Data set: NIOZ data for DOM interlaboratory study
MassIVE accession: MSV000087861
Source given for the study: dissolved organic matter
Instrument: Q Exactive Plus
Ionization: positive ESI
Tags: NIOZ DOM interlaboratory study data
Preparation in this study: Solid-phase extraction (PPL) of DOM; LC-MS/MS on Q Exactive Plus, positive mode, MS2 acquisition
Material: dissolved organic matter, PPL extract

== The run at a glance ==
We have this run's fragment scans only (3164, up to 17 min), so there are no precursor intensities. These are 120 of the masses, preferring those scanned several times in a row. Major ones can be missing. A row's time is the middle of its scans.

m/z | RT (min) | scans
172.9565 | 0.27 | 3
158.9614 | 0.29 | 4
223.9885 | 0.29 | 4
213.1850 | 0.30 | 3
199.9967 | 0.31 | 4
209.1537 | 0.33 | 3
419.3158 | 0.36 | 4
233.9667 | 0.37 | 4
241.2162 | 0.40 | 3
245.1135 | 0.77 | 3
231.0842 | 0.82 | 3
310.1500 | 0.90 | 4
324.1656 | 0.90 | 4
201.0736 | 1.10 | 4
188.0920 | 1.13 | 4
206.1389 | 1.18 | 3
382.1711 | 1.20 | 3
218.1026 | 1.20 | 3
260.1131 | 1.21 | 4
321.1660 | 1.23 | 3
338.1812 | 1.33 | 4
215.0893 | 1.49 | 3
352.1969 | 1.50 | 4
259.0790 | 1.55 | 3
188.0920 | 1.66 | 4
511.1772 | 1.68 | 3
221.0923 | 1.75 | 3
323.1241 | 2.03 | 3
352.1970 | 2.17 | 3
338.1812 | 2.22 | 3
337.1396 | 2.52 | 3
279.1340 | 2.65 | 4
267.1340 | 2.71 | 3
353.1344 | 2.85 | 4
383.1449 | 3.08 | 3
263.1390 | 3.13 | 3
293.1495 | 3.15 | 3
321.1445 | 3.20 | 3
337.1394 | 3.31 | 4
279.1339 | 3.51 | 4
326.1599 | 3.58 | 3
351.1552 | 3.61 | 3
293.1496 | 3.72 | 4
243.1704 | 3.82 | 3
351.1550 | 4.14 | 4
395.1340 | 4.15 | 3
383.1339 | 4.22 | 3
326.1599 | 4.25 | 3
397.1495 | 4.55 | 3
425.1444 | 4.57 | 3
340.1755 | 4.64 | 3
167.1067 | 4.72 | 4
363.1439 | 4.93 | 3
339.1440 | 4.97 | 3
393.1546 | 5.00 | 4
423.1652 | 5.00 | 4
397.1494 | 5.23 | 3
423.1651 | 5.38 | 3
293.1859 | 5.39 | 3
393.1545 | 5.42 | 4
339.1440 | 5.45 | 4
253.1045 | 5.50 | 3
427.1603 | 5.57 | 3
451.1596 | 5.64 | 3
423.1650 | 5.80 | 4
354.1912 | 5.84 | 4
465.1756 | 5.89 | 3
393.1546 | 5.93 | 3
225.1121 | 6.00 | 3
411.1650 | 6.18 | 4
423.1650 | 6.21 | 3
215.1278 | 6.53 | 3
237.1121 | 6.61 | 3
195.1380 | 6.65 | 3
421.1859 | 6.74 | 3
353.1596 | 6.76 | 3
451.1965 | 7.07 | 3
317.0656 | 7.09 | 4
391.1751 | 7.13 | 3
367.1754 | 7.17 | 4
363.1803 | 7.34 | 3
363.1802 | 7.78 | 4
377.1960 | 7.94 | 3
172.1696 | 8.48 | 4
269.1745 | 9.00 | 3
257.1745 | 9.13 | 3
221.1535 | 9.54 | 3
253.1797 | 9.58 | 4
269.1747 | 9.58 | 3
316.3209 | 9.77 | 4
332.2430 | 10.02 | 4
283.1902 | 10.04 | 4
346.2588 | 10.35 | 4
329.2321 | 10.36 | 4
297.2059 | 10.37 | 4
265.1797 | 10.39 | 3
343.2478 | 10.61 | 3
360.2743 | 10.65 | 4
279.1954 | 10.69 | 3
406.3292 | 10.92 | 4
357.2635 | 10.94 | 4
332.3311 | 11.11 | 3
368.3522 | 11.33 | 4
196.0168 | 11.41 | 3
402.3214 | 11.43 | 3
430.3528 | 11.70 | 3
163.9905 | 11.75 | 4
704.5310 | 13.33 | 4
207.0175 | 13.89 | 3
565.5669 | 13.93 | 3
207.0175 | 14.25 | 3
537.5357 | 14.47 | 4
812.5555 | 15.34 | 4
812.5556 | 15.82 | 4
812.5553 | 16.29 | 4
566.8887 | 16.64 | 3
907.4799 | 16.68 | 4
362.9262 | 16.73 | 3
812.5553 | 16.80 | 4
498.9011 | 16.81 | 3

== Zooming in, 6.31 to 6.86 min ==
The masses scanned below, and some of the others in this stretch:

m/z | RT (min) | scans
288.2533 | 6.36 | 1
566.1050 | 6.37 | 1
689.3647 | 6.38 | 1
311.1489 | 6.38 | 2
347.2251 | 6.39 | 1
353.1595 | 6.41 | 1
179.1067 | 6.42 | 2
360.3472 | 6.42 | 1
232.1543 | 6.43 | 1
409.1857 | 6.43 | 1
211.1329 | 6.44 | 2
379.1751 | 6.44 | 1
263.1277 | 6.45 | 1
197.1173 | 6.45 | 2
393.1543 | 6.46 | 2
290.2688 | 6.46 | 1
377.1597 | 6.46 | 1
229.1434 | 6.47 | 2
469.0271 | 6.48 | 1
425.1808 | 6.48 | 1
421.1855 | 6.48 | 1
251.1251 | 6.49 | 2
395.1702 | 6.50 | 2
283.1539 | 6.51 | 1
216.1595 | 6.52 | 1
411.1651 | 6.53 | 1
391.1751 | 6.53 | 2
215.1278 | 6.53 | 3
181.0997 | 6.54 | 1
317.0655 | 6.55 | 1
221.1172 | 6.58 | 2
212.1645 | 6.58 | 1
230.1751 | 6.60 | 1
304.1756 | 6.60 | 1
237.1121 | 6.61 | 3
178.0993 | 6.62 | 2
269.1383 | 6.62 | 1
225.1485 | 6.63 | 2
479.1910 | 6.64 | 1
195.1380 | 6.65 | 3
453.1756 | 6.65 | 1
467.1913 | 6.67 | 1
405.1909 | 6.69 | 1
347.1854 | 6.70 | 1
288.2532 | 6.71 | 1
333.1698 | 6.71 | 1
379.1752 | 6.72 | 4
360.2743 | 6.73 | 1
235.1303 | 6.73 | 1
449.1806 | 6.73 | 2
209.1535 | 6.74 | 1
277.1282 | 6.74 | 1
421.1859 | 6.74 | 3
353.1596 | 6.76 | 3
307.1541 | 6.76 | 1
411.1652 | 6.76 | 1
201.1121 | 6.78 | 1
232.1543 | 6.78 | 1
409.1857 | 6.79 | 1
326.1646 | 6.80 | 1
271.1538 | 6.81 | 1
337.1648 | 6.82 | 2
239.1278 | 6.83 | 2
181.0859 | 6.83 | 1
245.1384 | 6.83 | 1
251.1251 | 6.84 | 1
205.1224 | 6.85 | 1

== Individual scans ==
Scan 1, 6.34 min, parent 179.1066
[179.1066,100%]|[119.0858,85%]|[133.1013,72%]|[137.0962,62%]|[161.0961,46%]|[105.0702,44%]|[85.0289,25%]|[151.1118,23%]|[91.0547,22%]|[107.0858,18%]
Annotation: Ion formula C11H15O2+; adduct and structure open. (p = 1.00).
Assigned peaks:
  179.1066 = C11H15O2+ (precursor)
  161.0961 = C11H13O+
  151.1118 = C10H15O+
  137.0962 = C9H13O+
  133.1013 = C10H13+
  119.0858 = C9H11+
  107.0858 = C8H11+
  105.0702 = C8H9+
  91.0547 = C7H7+
  85.0289 = C4H5O2+

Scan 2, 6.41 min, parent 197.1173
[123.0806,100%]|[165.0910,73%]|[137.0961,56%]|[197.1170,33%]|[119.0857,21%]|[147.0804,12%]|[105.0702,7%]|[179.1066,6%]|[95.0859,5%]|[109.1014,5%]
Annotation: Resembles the [M+H]+ spectrum of Methyl jasmonate (CCC=CCC1C(=O)CCC1CC(=O)OC, m/z 225.1485); the precursor differs by -C2H4. Likely C11H16O3, observed as [M+H]+. The formula is firmer than the structure.
Assigned peaks:
  197.1170 = C11H17O3+ (precursor)
  179.1066 = C11H15O2+
  165.0910 = C10H13O2+
  147.0804 = C10H11O+
  137.0961 = C9H13O+
  123.0806 = C8H11O+
  119.0857 = C9H11+
  109.1014 = C8H13+
  105.0702 = C8H9+
  95.0859 = C7H11+

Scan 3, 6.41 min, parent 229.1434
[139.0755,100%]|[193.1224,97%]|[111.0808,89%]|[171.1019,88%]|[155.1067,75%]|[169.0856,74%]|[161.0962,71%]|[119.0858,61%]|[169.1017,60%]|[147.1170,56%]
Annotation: C12H21O4+; most likely C12H20O4 as [M+H]+. No structure assigned. (p = 0.85).
Assigned peaks:
  193.1224 = C12H17O2+
  171.1019 = C9H15O3+
  169.0856 = C9H13O3+
  161.0962 = C11H13O+
  155.1067 = C9H15O2+
  147.1170 = C11H15+
  139.0755 = C8H11O2+
  119.0858 = C9H11+
  111.0808 = C7H11O+

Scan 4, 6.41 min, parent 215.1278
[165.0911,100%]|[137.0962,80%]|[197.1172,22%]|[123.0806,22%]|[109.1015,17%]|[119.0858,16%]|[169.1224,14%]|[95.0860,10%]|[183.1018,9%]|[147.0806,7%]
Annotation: Ion formula C11H19O4+; adduct and structure open. (p = 1.00).
Assigned peaks:
  197.1172 = C11H17O3+
  183.1018 = C10H15O3+
  169.1224 = C10H17O2+
  165.0911 = C10H13O2+
  147.0806 = C10H11O+
  137.0962 = C9H13O+
  123.0806 = C8H11O+
  119.0858 = C9H11+
  109.1015 = C8H13+
  95.0860 = C7H11+

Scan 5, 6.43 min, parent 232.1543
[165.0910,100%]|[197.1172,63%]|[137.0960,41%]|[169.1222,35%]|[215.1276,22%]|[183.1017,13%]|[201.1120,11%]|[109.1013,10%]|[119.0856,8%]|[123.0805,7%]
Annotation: C11H22NO4+; most likely C11H18O4 as [M+NH4]+. No structure assigned. (p = 0.98).
Assigned peaks:
  215.1276 = C11H19O4+
  201.1120 = C10H17O4+
  197.1172 = C11H17O3+
  183.1017 = C10H15O3+
  169.1222 = C10H17O2+
  165.0910 = C10H13O2+
  137.0960 = C9H13O+
  123.0805 = C8H11O+
  119.0856 = C9H11+
  109.1013 = C8H13+

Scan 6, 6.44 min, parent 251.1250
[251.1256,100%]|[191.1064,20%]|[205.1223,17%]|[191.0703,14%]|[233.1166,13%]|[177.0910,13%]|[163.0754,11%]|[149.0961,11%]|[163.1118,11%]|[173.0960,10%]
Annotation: C12H20NaO4+; most likely C12H20O4 as [M+Na]+. No structure assigned. A better scan would help confirm this. (p = 0.83).
Assigned peaks:
  251.1256 = C12H20NaO4+ (precursor)
  191.1064 = C12H15O2+
  177.0910 = C11H13O2+
  173.0960 = C12H13O+
  163.1118 = C11H15O+
  163.0754 = C10H11O2+
  149.0961 = C10H13O+

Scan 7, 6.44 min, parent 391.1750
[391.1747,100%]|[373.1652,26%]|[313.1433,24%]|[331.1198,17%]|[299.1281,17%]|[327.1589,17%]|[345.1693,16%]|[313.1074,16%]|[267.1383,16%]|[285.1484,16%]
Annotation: C21H27O7+; most likely C21H26O7 as [M+H]+. No structure assigned. (p = 0.80).
Assigned peaks:
  391.1747 = C21H27O7+ (precursor)
  373.1652 = C21H25O6+
  313.1074 = C18H17O5+
  299.1281 = C18H19O4+
  285.1484 = C18H21O3+
  267.1383 = C18H19O2+

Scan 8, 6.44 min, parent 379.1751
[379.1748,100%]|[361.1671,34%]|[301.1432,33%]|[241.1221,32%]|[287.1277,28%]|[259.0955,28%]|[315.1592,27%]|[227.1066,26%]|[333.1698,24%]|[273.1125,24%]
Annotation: C20H27O7+; most likely C20H26O7 as [M+H]+. No structure assigned. (p = 0.94).
Assigned peaks:
  379.1748 = C20H27O7+ (precursor)
  333.1698 = C19H25O5+
  315.1592 = C19H23O4+
  287.1277 = C17H19O4+
  273.1125 = C16H17O4+
  241.1221 = C16H17O2+
  227.1066 = C15H15O2+

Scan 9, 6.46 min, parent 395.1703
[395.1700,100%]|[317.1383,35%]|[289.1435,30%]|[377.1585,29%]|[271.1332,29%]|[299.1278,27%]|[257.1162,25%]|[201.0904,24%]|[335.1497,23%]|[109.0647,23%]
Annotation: C20H27O8+; most likely C20H26O8 as [M+H]+. No structure assigned. (p = 0.92).
Assigned peaks:
  395.1700 = C20H27O8+ (precursor)
  335.1497 = C18H23O6+
  317.1383 = C18H21O5+
  299.1278 = C18H19O4+
  289.1435 = C17H21O4+
  271.1332 = C17H19O3+
  109.0647 = C7H9O+

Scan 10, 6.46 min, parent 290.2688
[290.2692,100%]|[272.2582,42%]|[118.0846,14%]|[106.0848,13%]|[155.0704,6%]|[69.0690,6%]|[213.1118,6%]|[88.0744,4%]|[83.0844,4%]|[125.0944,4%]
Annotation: Neutral losses: H2O to 272.2582.

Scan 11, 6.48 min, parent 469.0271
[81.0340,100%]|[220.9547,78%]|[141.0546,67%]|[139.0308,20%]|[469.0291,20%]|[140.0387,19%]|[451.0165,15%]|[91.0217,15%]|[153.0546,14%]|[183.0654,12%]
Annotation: Small ions: 153.0546 C8H9O3+, 141.0546 C7H9O3+, 81.0340 C5H5O+.

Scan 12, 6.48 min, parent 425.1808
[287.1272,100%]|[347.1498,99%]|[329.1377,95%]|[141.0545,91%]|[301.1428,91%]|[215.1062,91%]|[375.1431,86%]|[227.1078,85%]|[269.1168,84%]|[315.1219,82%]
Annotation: C21H29O9+; most likely C21H28O9 as [M+H]+. No structure assigned. (p = 0.93).
Assigned peaks:
  347.1498 = C19H23O6+
  227.1078 = C15H15O2+
  141.0545 = C7H9O3+

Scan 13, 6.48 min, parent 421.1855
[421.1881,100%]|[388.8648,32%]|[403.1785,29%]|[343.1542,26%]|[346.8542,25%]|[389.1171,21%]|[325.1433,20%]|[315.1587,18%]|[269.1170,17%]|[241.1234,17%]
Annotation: C22H29O8+; most likely C22H28O8 as [M+H]+. No structure assigned.

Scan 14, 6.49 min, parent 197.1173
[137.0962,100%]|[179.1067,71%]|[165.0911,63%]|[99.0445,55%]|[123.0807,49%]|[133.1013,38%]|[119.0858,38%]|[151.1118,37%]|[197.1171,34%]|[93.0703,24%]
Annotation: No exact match. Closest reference: Methyl jasmonate, CCC=CCC1C(=O)CCC1CC(=O)OC ([M+H]+ 225.1485), shifted by -28.0313 (-C2H4). Formula C11H16O3, [M+H]+. The link is tentative.
Assigned peaks:
  197.1171 = C11H17O3+ (precursor)
  179.1067 = C11H15O2+
  165.0911 = C10H13O2+
  151.1118 = C10H15O+
  137.0962 = C9H13O+
  133.1013 = C10H13+
  123.0807 = C8H11O+
  119.0858 = C9H11+
  93.0703 = C7H9+

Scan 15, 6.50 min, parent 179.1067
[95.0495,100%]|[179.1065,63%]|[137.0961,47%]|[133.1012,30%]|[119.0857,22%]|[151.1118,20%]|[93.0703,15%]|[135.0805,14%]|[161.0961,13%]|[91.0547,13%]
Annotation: Ion formula C11H15O2+; adduct and structure open. (p = 1.00).
Assigned peaks:
  179.1065 = C11H15O2+ (precursor)
  161.0961 = C11H13O+
  151.1118 = C10H15O+
  137.0961 = C9H13O+
  135.0805 = C9H11O+
  133.1012 = C10H13+
  119.0857 = C9H11+
  95.0495 = C6H7O+
  93.0703 = C7H9+
  91.0547 = C7H7+

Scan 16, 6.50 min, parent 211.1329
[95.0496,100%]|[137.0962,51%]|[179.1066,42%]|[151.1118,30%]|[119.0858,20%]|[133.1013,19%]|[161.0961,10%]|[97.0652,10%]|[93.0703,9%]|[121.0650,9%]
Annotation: C12H19O3+; most likely C12H18O3 as [M+H]+. No structure assigned. (p = 0.72).
Assigned peaks:
  179.1066 = C11H15O2+
  161.0961 = C11H13O+
  151.1118 = C10H15O+
  137.0962 = C9H13O+
  133.1013 = C10H13+
  121.0650 = C8H9O+
  119.0858 = C9H11+
  97.0652 = C6H9O+
  95.0496 = C6H7O+
  93.0703 = C7H9+

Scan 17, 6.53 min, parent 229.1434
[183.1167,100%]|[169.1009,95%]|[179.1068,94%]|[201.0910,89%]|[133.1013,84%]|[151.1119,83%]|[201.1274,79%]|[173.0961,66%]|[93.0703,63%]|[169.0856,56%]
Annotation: Tentative composition C12H21O4+. (p = 0.81).
Assigned peaks:
  179.1068 = C11H15O2+
  169.0856 = C9H13O3+
  151.1119 = C10H15O+
  133.1013 = C10H13+
  93.0703 = C7H9+

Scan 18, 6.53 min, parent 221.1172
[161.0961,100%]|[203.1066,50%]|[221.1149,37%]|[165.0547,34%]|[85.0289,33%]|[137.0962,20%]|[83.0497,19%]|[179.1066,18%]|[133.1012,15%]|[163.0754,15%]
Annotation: Ion formula C13H17O3+; adduct and structure open. (p = 1.00).
Assigned peaks:
  203.1066 = C13H15O2+
  179.1066 = C11H15O2+
  165.0547 = C9H9O3+
  163.0754 = C10H11O2+
  161.0961 = C11H13O+
  137.0962 = C9H13O+
  133.1012 = C10H13+
  85.0289 = C4H5O2+
  83.0497 = C5H7O+

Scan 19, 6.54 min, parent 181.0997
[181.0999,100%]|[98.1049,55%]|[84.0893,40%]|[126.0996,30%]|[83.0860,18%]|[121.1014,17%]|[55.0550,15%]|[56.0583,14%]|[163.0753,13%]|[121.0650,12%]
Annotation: Small ions: 83.0860 C6H11+.

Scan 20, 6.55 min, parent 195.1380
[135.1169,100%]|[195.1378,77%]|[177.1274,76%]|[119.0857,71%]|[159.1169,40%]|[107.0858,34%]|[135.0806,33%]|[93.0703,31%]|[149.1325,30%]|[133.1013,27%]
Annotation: Ion formula C12H19O2+; adduct and structure open. (p = 1.00).
Assigned peaks:
  195.1378 = C12H19O2+ (precursor)
  177.1274 = C12H17O+
  159.1169 = C12H15+
  149.1325 = C11H17+
  135.1169 = C10H15+
  135.0806 = C9H11O+
  133.1013 = C10H13+
  119.0857 = C9H11+
  107.0858 = C8H11+
  93.0703 = C7H9+

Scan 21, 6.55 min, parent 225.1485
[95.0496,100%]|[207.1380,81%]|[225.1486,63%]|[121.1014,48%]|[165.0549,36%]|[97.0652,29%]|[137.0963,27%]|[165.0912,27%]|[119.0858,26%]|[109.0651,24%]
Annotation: C13H21O3+; most likely C13H20O3 as [M+H]+. No structure assigned. (p = 0.83).
Assigned peaks:
  225.1486 = C13H21O3+ (precursor)
  207.1380 = C13H19O2+
  165.0912 = C10H13O2+
  137.0963 = C9H13O+
  121.1014 = C9H13+
  119.0858 = C9H11+
  109.0651 = C7H9O+
  97.0652 = C6H9O+
  95.0496 = C6H7O+

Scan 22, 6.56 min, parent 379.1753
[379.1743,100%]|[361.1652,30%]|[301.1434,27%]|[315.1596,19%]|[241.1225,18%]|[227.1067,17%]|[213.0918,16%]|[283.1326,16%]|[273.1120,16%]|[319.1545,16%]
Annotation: C20H27O7+; most likely C20H26O7 as [M+H]+. No structure assigned. (p = 0.97).
Assigned peaks:
  379.1743 = C20H27O7+ (precursor)
  361.1652 = C20H25O6+
  319.1545 = C18H23O5+
  315.1596 = C19H23O4+
  301.1434 = C18H21O4+
  273.1120 = C16H17O4+
  241.1225 = C16H17O2+
  227.1067 = C15H15O2+
  213.0918 = C14H13O2+

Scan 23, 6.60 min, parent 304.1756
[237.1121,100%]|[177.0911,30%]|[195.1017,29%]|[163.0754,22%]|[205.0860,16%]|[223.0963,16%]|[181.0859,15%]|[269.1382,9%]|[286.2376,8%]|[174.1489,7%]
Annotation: C14H26NO6+; most likely C14H22O6 as [M+NH4]+. No structure assigned. (p = 0.98).
Assigned peaks:
  269.1382 = C14H21O5+
  237.1121 = C13H17O4+
  223.0963 = C12H15O4+
  205.0860 = C12H13O3+
  195.1017 = C11H15O3+
  177.0911 = C11H13O2+
  174.1489 = C9H20NO2+
  163.0754 = C10H11O2+

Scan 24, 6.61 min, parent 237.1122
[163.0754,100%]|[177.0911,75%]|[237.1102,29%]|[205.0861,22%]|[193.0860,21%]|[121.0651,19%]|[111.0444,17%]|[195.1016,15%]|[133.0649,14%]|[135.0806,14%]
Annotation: Ion formula C13H17O4+; adduct and structure open. (p = 1.00).
Assigned peaks:
  237.1102 = C13H17O4+ (precursor)
  205.0861 = C12H13O3+
  195.1016 = C11H15O3+
  193.0860 = C11H13O3+
  177.0911 = C11H13O2+
  163.0754 = C10H11O2+
  135.0806 = C9H11O+
  133.0649 = C9H9O+
  121.0651 = C8H9O+
  111.0444 = C6H7O2+

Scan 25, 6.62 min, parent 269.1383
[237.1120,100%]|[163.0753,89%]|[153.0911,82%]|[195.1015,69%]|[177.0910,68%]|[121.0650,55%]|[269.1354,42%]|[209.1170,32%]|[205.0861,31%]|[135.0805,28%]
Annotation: Comes out with scan 23, and the two masses fit one molecule, C14H22O6, as [M+NH4]+ there and [M+H-H2O]+ here. The ion is then C14H21O5+.
Assigned peaks:
  237.1120 = C13H17O4+
  209.1170 = C12H17O3+
  205.0861 = C12H13O3+
  195.1015 = C11H15O3+
  177.0910 = C11H13O2+
  163.0753 = C10H11O2+
  153.0911 = C9H13O2+
  135.0805 = C9H11O+
  121.0650 = C8H9O+

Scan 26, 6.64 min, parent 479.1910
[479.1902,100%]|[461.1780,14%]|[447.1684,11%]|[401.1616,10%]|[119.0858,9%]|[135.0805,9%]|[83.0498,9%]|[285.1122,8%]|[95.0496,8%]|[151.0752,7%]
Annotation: Tentative composition C24H31O10+. (p = 0.89).
Assigned peaks:
  479.1902 = C24H31O10+ (precursor)
  401.1616 = C22H25O7+
  285.1122 = C17H17O4+
  151.0752 = C9H11O2+
  135.0805 = C9H11O+
  119.0858 = C9H11+
  95.0496 = C6H7O+
  83.0498 = C5H7O+

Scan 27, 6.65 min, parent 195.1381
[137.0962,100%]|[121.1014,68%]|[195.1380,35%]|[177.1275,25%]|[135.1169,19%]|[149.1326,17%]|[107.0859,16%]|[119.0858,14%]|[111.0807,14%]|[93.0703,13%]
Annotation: Ion formula C12H19O2+; adduct and structure open. (p = 1.00).
Assigned peaks:
  195.1380 = C12H19O2+ (precursor)
  177.1275 = C12H17O+
  149.1326 = C11H17+
  137.0962 = C9H13O+
  135.1169 = C10H15+
  121.1014 = C9H13+
  119.0858 = C9H11+
  111.0807 = C7H11O+
  107.0859 = C8H11+
  93.0703 = C7H9+

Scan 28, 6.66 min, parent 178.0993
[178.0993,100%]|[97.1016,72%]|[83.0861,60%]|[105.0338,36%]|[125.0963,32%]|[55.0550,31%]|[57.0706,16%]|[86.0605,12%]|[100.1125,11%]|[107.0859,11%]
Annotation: C8H17ClNO+; most likely C8H16ClNO as [M+H]+. No structure assigned. (p = 0.88).
Assigned peaks:
  178.0993 = C8H17ClNO+ (precursor)
  100.1125 = C6H14N+
  97.1016 = C7H13+
  86.0605 = C4H8NO+
  83.0861 = C6H11+
  57.0706 = C4H9+
  55.0550 = C4H7+
Candidates for C8H16ClNO [M+H]+, with the chance of each:
  8-chlorooctanamide, NC(=O)CCCCCCCCl (34%)
  3-chlorooctanamide, CCCCCC(Cl)CC(N)=O (6%)
  not listed (60%)

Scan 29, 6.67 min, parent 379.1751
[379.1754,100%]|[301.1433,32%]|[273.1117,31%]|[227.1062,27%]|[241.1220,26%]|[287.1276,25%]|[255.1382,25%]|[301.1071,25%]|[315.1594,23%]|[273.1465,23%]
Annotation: C20H27O7+; most likely C20H26O7 as [M+H]+. No structure assigned. (p = 0.93).
Assigned peaks:
  379.1754 = C20H27O7+ (precursor)
  315.1594 = C19H23O4+
  301.1433 = C18H21O4+
  301.1071 = C17H17O5+
  287.1276 = C17H19O4+
  255.1382 = C17H19O2+
  241.1220 = C16H17O2+

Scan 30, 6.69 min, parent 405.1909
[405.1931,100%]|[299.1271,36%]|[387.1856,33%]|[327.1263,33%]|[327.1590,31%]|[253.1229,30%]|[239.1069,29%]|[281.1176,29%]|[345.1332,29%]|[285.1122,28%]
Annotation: Ion formula C22H29O7+; adduct and structure open. (p = 0.98).
Assigned peaks:
  405.1931 = C22H29O7+ (precursor)
  345.1332 = C19H21O6+
  285.1122 = C17H17O4+
  253.1229 = C17H17O2+
  239.1069 = C16H15O2+
Candidates for C22H30O8 [M+H-H2O]+, with the chance of each:
  Xerophilusin G, C=C1C(=O)C23C(O)C1CCC2C12COC3(O)C(O)C1C(C)(COC(C)=O)CCC2O (29%)
  not listed (71%)

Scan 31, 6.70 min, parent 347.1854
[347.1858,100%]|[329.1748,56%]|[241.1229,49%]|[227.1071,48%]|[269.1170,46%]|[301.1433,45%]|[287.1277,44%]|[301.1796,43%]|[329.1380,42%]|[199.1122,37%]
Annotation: Ion formula C20H27O5+; adduct and structure open. (p = 1.00).
Assigned peaks:
  347.1858 = C20H27O5+ (precursor)
  329.1748 = C20H25O4+
  287.1277 = C17H19O4+
  269.1170 = C17H17O3+
  241.1229 = C16H17O2+
  227.1071 = C15H15O2+
  199.1122 = C14H15O+

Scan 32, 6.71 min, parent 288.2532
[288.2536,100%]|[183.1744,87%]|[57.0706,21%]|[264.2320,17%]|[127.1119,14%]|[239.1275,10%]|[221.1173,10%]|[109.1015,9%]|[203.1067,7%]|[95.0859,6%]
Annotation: Ion formula C16H34NO3+; adduct and structure open. (p = 1.00).
Assigned peaks:
  288.2536 = C16H34NO3+ (precursor)
  183.1744 = C12H23O+
  127.1119 = C8H15O+
  109.1015 = C8H13+
  95.0859 = C7H11+
  57.0706 = C4H9+

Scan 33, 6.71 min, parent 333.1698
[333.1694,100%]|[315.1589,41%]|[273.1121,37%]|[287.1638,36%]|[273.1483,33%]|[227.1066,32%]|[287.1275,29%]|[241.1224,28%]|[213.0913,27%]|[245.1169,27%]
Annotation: Ion formula C19H25O5+; adduct and structure open. (p = 1.00).
Assigned peaks:
  333.1694 = C19H25O5+ (precursor)
  273.1121 = C16H17O4+
  241.1224 = C16H17O2+
  227.1066 = C15H15O2+
  213.0913 = C14H13O2+

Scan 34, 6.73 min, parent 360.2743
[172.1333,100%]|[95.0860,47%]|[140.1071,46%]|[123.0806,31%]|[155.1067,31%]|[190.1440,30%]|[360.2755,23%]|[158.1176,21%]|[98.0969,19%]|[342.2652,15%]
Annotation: C19H38NO5+; most likely C19H37NO5 as [M+H]+. No structure assigned. (p = 0.94).
Assigned peaks:
  360.2755 = C19H38NO5+ (precursor)
  342.2652 = C19H36NO4+
  190.1440 = C9H20NO3+
  172.1333 = C9H18NO2+
  158.1176 = C8H16NO2+
  155.1067 = C9H15O2+
  140.1071 = C8H14NO+
  123.0806 = C8H11O+
  98.0969 = C6H12N+
  95.0860 = C7H11+

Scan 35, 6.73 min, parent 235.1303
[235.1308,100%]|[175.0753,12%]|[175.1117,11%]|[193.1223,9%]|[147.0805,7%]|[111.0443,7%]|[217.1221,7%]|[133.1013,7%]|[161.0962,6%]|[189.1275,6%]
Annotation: C12H20NaO3+; most likely C12H20O3 as [M+Na]+. No structure assigned. (p = 0.86).
Assigned peaks:
  235.1308 = C12H20NaO3+ (precursor)
  193.1223 = C12H17O2+
  175.1117 = C12H15O+
  161.0962 = C11H13O+
  147.0805 = C10H11O+
  133.1013 = C10H13+
  111.0443 = C6H7O2+

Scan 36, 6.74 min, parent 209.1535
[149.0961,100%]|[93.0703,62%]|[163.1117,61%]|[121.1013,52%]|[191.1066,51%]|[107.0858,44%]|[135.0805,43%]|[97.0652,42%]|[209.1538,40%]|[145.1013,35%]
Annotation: Ion formula C13H21O2+; adduct and structure open. (p = 1.00).
Assigned peaks:
  209.1538 = C13H21O2+ (precursor)
  163.1117 = C11H15O+
  149.0961 = C10H13O+
  145.1013 = C11H13+
  135.0805 = C9H11O+
  121.1013 = C9H13+
  107.0858 = C8H11+
  97.0652 = C6H9O+
  93.0703 = C7H9+

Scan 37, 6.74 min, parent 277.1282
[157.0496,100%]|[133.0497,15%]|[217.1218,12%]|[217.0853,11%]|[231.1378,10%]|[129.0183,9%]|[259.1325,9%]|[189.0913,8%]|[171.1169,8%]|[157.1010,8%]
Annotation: Likely Triethyl citrate, CCOC(=O)CC(O)(CC(=O)OCC)C(=O)OCC or a close isomer (C12H20O7, [M+H]+). (p = 0.74).
Assigned peaks:
  157.0496 = C7H9O4+
  133.0497 = C5H9O4+
  129.0183 = C5H5O4+
Candidates for C12H20O7 [M+H]+, with the chance of each:
  Triethyl citrate, CCOC(=O)CC(O)(CC(=O)OCC)C(=O)OCC (37%)
  triethyl 1-hydroxypropane-1,2,3-tricarboxylate, CCOC(=O)CC(C(=O)OCC)C(O)C(=O)OCC (3%)
  not listed (60%)

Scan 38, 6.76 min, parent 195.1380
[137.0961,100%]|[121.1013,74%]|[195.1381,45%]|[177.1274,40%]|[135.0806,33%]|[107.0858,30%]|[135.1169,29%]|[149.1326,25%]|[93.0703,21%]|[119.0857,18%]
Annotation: Ion formula C12H19O2+; adduct and structure open. (p = 1.00).
Assigned peaks:
  195.1381 = C12H19O2+ (precursor)
  177.1274 = C12H17O+
  149.1326 = C11H17+
  137.0961 = C9H13O+
  135.1169 = C10H15+
  135.0806 = C9H11O+
  121.1013 = C9H13+
  119.0857 = C9H11+
  107.0858 = C8H11+
  93.0703 = C7H9+

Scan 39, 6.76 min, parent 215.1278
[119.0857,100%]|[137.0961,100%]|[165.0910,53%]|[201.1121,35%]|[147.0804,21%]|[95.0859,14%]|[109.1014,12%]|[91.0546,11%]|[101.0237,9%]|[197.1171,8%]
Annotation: Ion formula C11H19O4+; adduct and structure open. (p = 1.00).
Assigned peaks:
  201.1121 = C10H17O4+
  197.1171 = C11H17O3+
  165.0910 = C10H13O2+
  147.0804 = C10H11O+
  137.0961 = C9H13O+
  119.0857 = C9H11+
  109.1014 = C8H13+
  101.0237 = C4H5O3+
  95.0859 = C7H11+
  91.0546 = C7H7+

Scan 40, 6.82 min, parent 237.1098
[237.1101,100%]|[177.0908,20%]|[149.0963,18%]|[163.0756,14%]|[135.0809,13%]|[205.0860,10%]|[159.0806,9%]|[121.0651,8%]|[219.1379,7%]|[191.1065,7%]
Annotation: C11H18NaO4+; most likely C11H18O4 as [M+Na]+. No structure assigned. Another ion of the same compound would help confirm this. (p = 0.91).
Assigned peaks:
  237.1101 = C11H18NaO4+ (precursor)
  177.0908 = C11H13O2+
  163.0756 = C10H11O2+
  159.0806 = C11H11O+
  149.0963 = C10H13O+
  135.0809 = C9H11O+
  121.0651 = C8H9O+

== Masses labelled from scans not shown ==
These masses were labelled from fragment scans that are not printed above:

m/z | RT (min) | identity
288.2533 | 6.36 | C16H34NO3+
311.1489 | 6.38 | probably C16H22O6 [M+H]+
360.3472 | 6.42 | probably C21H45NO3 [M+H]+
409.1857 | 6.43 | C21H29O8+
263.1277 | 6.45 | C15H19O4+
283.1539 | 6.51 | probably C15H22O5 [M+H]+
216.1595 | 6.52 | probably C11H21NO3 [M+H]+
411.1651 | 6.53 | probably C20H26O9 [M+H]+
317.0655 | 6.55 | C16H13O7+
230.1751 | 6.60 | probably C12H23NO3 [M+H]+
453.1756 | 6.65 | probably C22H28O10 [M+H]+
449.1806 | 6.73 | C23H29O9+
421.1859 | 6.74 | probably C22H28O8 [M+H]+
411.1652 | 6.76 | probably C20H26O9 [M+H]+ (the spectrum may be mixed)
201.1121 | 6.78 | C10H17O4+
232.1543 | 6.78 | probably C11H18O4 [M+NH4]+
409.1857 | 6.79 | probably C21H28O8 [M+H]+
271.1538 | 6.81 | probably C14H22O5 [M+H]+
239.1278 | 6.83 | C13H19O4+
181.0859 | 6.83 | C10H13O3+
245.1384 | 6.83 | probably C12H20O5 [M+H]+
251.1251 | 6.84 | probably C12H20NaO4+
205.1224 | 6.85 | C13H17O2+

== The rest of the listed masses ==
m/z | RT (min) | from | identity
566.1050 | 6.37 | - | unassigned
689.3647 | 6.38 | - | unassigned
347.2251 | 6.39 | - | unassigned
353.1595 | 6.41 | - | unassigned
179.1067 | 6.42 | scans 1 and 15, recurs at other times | C11H15O2+ (perhaps background, or a peak's tail)
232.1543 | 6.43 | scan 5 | probably C11H18O4 [M+NH4]+
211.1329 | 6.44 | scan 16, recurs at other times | probably C12H18O3 [M+H]+ (perhaps background, or a peak's tail)
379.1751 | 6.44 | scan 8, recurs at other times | probably C20H26O7 [M+H]+ (perhaps background, or a peak's tail)
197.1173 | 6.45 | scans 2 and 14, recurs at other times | probably C11H16O3 [M+H]+ (perhaps background, or a peak's tail)
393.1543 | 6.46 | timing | probably [M+H-H2O]+ of the molecule that gives 411.1651 (C20H26O9)
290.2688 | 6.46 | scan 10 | unassigned
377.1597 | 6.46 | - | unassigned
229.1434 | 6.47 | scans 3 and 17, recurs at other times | probably C12H20O4 [M+H]+ (perhaps background, or a peak's tail)
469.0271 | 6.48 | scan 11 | unassigned
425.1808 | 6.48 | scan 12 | probably C21H28O9 [M+H]+
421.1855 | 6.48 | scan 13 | probably C22H28O8 [M+H]+
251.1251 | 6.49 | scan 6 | probably C12H20O4 [M+Na]+
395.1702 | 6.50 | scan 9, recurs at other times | probably C20H26O8 [M+H]+ (perhaps background, or a peak's tail)
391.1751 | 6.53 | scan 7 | probably C21H26O7 [M+H]+
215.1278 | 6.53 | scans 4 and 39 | C11H19O4+
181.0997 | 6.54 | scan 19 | unassigned
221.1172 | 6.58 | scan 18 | C13H17O3+
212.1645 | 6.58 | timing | probably [M+H-H2O]+ of the molecule that gives 230.1751 (C12H23NO3)
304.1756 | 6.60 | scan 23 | probably C14H22O6 [M+NH4]+
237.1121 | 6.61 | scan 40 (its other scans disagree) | probably C11H18O4 [M+Na]+
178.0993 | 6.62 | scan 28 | probably C8H16ClNO [M+H]+
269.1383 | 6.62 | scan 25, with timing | probably [M+H-H2O]+ of the molecule that gives 304.1756 (C14H22O6)
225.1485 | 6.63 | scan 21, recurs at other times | probably C13H20O3 [M+H]+ (perhaps background, or a peak's tail)
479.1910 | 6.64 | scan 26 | tentatively C24H31O10+
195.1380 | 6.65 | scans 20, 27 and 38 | C12H19O2+
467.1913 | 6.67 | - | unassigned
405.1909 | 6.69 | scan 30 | C22H29O7+
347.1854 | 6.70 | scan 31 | C20H27O5+
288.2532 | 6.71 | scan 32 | C16H34NO3+
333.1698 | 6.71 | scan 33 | C19H25O5+
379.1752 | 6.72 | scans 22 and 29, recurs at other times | probably C20H26O7 [M+H]+ (perhaps background, or a peak's tail)
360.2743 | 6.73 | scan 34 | probably C19H37NO5 [M+H]+
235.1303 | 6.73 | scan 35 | probably C12H20O3 [M+Na]+
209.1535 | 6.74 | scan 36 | C13H21O2+
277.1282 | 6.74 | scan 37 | likely Triethyl citrate or an isomer, C12H20O7 [M+H]+, usually a lab contaminant
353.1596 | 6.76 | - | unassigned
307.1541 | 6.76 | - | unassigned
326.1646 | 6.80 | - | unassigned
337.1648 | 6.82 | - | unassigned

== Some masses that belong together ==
- At 6.53 min, 2 masses probably come from one molecule, C20H26O9: 411.1651 [M+H]+ and 393.1543 [M+H-H2O]+.
- At 6.60 min, 2 masses probably come from one molecule, C12H23NO3: 230.1751 [M+H]+ and 212.1645 [M+H-H2O]+.
- At 6.60 min, 2 masses probably come from one molecule, C14H22O6: 304.1756 [M+NH4]+ and 269.1383 [M+H-H2O]+.